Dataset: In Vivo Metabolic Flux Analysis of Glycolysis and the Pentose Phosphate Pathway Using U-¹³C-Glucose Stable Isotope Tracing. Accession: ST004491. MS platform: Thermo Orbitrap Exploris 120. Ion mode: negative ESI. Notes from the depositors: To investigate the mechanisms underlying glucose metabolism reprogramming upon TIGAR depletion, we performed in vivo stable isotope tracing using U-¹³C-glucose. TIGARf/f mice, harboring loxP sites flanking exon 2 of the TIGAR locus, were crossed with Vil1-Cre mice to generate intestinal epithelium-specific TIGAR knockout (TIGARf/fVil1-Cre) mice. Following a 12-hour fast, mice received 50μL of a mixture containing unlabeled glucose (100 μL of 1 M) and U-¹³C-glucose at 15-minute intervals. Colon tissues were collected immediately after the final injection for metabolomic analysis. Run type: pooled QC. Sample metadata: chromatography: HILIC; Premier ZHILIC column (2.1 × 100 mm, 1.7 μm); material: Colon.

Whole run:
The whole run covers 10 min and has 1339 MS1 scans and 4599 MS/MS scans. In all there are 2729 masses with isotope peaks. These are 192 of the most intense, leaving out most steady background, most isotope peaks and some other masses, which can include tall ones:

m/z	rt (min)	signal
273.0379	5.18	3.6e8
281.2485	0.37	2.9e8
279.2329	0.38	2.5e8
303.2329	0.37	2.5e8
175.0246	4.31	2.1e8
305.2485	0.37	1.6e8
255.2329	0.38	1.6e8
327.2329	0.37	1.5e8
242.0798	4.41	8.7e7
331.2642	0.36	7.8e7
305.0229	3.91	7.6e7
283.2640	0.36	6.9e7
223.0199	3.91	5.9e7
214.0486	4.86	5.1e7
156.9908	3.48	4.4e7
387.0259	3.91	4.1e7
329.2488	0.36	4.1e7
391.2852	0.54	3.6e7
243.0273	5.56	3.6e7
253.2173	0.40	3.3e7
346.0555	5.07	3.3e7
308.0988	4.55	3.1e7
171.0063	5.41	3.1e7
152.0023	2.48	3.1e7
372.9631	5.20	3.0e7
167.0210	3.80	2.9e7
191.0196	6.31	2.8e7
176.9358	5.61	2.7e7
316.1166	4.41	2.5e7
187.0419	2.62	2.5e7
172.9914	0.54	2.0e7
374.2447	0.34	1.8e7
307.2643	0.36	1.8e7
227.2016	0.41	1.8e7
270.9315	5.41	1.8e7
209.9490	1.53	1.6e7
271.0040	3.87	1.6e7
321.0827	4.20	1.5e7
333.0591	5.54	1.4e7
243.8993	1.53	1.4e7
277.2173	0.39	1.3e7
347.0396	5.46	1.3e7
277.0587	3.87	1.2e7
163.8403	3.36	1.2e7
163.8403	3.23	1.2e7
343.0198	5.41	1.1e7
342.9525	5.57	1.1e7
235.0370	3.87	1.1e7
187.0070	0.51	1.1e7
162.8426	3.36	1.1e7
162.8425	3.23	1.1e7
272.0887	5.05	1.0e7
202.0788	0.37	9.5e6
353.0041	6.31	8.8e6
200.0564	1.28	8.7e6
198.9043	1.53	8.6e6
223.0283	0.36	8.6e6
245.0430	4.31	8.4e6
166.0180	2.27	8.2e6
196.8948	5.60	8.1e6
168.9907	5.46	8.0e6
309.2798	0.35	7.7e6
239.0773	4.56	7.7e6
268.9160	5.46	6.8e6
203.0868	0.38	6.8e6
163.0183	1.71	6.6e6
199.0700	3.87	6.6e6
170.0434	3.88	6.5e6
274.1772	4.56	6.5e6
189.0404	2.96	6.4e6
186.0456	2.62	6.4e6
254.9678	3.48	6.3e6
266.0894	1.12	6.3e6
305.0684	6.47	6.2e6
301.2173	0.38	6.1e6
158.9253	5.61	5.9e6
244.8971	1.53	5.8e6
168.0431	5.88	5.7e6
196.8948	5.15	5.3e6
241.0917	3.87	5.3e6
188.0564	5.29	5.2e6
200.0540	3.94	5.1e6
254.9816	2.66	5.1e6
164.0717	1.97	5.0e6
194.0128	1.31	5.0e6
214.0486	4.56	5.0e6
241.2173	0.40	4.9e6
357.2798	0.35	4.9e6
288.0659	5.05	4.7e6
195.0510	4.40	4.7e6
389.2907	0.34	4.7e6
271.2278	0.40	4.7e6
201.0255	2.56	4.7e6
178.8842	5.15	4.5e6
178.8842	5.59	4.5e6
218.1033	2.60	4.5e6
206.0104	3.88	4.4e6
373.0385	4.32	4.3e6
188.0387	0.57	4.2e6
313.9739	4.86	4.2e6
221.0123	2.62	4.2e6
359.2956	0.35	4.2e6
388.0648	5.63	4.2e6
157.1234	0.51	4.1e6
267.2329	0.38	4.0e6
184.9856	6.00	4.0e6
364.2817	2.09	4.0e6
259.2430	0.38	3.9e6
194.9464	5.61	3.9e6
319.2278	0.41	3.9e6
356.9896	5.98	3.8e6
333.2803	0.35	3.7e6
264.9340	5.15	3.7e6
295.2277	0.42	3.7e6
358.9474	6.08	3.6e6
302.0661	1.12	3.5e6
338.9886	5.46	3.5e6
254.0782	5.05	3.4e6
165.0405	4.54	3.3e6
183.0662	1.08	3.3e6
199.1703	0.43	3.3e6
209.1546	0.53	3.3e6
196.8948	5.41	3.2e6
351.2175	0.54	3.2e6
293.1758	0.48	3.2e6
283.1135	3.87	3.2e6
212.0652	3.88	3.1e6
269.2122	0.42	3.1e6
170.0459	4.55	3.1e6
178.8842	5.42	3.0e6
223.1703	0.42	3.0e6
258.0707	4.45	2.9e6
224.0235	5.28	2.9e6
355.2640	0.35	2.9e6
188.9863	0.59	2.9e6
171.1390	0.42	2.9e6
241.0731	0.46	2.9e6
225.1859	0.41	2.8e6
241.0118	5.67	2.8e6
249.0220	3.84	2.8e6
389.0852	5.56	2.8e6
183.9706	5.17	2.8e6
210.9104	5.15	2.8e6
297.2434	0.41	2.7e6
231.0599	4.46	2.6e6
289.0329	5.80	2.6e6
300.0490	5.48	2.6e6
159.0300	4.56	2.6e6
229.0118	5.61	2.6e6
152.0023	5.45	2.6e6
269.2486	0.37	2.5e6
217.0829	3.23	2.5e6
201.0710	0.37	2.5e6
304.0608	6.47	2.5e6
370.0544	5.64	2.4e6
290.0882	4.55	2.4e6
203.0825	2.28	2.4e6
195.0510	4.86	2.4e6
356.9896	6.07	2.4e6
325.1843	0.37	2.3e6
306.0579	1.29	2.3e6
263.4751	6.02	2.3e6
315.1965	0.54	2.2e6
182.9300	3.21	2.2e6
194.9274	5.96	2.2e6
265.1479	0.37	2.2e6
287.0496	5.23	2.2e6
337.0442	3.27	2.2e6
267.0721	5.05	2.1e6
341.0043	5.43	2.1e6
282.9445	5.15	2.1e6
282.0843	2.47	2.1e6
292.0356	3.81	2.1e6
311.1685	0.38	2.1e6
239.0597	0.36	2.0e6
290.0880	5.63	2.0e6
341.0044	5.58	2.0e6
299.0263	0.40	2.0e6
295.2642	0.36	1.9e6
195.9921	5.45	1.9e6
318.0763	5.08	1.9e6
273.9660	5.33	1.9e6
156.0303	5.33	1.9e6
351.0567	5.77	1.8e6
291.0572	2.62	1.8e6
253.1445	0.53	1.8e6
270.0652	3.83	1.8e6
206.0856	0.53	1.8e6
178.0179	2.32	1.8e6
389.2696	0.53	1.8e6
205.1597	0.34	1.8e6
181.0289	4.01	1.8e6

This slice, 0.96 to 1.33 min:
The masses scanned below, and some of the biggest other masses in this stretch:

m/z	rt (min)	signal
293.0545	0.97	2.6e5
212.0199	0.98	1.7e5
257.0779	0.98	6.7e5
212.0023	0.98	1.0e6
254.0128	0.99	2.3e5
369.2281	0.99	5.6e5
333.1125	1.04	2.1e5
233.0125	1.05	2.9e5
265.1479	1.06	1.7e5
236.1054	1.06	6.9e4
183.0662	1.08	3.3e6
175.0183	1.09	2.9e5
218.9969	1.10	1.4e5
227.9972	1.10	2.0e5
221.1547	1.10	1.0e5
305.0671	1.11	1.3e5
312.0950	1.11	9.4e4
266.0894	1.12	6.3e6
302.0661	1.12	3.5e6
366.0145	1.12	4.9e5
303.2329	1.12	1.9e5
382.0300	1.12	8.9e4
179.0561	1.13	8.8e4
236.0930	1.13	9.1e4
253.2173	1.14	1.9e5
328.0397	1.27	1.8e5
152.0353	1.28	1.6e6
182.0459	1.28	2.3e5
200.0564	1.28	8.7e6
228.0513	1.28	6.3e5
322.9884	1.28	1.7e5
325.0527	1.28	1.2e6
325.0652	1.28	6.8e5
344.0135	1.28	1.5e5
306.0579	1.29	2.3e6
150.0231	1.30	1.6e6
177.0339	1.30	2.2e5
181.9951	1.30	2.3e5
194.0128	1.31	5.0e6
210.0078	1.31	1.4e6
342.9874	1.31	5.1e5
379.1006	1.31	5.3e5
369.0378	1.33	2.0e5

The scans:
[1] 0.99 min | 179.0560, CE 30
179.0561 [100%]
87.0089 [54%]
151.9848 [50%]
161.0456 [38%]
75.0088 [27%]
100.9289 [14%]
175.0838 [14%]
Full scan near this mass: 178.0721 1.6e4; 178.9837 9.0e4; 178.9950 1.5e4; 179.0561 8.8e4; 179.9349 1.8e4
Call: Ion formula C6H11O6-; adduct and structure open.
Peaks: 179.0561: precursor; 161.0456: C6H9O5- (H2O lost); 87.0089: C3H3O3- (C3H8O3 lost); 75.0088: C2H3O3-

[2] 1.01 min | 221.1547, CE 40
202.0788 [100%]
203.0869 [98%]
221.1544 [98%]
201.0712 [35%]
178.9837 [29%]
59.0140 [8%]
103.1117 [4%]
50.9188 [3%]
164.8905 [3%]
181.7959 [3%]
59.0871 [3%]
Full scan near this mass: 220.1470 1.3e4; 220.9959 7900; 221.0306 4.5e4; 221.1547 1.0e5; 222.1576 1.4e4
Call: Best ion formula, uncertain: C14H21O2-. Some main peaks are unassigned, so the spectrum may be mixed.

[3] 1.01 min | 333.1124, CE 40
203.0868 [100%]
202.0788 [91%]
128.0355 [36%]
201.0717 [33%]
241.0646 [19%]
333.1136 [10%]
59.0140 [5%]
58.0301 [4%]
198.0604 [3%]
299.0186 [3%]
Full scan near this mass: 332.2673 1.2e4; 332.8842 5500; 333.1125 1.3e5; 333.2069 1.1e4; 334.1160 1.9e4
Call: Low-mass fragments fit 128.0355 C5H6NO3-, 59.0140 C2H3O2-. No confident formula. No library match.

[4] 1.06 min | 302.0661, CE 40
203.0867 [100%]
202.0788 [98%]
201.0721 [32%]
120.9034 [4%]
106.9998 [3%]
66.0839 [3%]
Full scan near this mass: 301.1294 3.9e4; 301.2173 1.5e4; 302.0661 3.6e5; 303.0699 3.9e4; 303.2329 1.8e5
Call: Formula candidates: C16H13FNO2S-, score 0.25. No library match.

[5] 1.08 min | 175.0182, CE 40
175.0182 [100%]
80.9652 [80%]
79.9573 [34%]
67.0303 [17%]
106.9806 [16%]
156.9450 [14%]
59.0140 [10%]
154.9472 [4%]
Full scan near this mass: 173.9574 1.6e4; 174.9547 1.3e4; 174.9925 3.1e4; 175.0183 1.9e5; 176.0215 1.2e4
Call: Ion formula C5H7N2O3S-; adduct and structure open.
Peaks: 175.0182: precursor; 106.9806: C2H3O3S- (C3H4N2 lost); 80.9652: HO3S- (C5H6N2 lost); 67.0303: C3H3N2-; 59.0140: C2H3O2-

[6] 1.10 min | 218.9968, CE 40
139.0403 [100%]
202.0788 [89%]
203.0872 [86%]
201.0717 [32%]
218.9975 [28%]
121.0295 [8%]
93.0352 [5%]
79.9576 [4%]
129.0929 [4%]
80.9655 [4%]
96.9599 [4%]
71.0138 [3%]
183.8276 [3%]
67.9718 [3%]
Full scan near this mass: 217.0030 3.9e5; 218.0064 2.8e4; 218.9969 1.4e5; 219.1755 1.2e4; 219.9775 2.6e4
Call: Neutral losses: SO3 to 139.0403. Low-mass fragments fit 139.0403 C7H7O3-. No confident formula. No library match.

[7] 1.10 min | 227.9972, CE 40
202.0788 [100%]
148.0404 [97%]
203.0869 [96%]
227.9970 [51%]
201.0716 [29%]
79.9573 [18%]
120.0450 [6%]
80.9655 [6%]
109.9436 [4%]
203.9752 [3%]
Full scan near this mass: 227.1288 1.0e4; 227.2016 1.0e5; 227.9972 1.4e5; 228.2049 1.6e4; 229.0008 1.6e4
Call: Ion C8H6NO5S-, likely [M-H]- of C8H7NO5S; structure open. Some main peaks are unassigned, so the spectrum may be mixed.

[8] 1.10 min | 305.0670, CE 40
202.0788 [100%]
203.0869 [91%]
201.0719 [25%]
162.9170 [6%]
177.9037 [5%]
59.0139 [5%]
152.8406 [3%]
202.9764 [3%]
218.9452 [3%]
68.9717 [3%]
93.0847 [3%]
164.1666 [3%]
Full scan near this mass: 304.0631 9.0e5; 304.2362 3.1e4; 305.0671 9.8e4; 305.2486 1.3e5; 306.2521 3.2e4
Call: Formula candidates: C16H17O2S2-, score 0.60; C16H12ClF2N2-, score 0.24. If right, neutral C16H18O2S2, [M-H]-. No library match. The spectrum may be mixed.

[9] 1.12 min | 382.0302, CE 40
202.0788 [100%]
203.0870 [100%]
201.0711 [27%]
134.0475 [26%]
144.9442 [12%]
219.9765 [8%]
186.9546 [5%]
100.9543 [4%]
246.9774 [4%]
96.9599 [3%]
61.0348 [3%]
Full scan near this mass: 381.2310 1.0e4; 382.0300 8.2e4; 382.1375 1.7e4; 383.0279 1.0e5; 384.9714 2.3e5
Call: Reads as copper adduct ion (CuC11H20O9Na-).

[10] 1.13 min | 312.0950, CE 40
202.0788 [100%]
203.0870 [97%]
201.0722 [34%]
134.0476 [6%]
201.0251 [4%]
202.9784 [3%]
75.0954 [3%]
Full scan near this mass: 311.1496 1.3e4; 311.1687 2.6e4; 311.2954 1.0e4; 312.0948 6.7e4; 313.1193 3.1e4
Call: Formula candidates: C17H12F2N3O-, score 0.71. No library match.

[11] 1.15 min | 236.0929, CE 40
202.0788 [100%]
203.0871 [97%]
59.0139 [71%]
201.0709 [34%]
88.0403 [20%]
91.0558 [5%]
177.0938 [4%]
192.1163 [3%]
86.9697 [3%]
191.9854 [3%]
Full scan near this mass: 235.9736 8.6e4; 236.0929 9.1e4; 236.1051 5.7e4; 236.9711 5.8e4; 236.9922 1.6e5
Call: Low-mass fragments fit 88.0403 C3H6NO2-, 59.0139 C2H3O2-. No confident formula. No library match. The spectrum may be mixed.

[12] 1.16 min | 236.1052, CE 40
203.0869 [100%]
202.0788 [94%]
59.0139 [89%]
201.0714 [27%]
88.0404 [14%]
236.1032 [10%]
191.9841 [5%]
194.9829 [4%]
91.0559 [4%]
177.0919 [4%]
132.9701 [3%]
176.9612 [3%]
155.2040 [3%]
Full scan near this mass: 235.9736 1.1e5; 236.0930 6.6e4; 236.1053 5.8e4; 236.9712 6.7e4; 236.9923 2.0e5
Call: Low-mass fragments fit 88.0404 C3H6NO2-, 59.0139 C2H3O2-. No confident formula. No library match. The spectrum may be mixed.

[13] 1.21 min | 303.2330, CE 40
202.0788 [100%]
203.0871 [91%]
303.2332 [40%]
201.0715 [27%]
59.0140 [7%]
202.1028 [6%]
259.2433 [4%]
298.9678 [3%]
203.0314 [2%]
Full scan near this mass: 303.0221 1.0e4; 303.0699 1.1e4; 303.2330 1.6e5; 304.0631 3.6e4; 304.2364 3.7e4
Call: Best ion formula, uncertain: C20H31O2-. Some main peaks are unassigned, so the spectrum may be mixed.

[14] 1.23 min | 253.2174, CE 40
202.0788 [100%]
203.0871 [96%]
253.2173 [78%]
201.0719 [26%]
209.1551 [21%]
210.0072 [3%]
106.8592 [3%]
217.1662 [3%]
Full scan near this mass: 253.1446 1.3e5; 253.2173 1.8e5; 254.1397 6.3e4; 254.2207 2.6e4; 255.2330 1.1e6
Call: Ion C16H29O2-, likely [M-H]- of C16H30O2; structure open. Some main peaks are unassigned, so the spectrum may be mixed.

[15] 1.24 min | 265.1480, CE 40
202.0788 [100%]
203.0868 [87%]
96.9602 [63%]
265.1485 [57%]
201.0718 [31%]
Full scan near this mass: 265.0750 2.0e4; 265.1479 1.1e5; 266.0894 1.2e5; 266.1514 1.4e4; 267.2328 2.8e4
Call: Ion formula C12H25O4S-; adduct and structure open. Some main peaks are unassigned, so the spectrum may be mixed.

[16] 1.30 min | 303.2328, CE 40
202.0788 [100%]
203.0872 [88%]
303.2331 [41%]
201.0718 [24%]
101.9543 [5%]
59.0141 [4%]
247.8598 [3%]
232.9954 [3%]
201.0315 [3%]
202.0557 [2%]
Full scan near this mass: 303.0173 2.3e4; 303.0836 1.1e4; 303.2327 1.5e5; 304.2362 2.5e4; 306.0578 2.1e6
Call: Best ion formula, uncertain: C20H31O2-. Some main peaks are unassigned, so the spectrum may be mixed.

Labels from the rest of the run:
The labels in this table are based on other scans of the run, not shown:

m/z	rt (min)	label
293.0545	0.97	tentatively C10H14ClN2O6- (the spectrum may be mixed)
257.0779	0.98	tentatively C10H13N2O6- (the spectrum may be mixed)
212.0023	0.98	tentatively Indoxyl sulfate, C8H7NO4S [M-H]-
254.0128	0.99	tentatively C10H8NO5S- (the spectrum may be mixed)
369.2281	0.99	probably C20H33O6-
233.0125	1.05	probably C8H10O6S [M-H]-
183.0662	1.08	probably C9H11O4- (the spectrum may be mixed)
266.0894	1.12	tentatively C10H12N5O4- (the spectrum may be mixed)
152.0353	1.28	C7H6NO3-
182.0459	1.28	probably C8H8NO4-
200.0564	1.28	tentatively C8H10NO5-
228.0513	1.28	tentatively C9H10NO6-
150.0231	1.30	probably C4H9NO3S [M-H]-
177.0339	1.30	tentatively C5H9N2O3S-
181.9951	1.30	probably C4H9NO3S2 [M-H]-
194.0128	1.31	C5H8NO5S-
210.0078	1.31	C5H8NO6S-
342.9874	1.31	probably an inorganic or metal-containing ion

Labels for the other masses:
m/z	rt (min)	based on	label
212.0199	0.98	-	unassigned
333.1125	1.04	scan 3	unassigned
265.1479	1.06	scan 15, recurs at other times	probably C12H25O4S- (the spectrum may be mixed) (perhaps background, or a peak's tail)
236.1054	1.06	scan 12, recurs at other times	unassigned (perhaps background, or a peak's tail)
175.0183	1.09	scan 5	C5H7N2O3S-
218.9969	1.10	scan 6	unassigned
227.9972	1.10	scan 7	probably C8H7NO5S [M-H]- (the spectrum may be mixed)
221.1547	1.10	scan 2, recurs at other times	tentatively C14H21O2- (the spectrum may be mixed) (perhaps background, or a peak's tail)
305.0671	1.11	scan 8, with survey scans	probably an isotope peak of 302.0661
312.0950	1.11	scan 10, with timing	probably [M+HCOO]- of the molecule that gives 266.0894 (tentatively C10H13N5O4)
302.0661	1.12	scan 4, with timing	probably [M+Cl]- of the molecule that gives 266.0894 (tentatively C10H13N5O4)
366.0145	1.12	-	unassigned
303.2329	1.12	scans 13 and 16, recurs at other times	tentatively C20H31O2- (the spectrum may be mixed) (perhaps background, or a peak's tail)
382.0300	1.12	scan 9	probably a copper adduct ion
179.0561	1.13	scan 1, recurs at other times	C6H11O6- (perhaps background, or a peak's tail)
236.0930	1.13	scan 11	unassigned
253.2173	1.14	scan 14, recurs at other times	probably C16H30O2 [M-H]- (the spectrum may be mixed) (perhaps background, or a peak's tail)
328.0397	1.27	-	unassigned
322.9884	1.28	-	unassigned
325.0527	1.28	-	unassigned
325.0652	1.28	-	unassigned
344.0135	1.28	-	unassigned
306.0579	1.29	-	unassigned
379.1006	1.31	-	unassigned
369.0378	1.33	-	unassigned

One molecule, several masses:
- At 1.12 min, 3 masses probably come from one molecule, C10H13N5O4: 266.0894 [M-H]-, 312.0950 [M+HCOO]- and 302.0661 [M+Cl]-.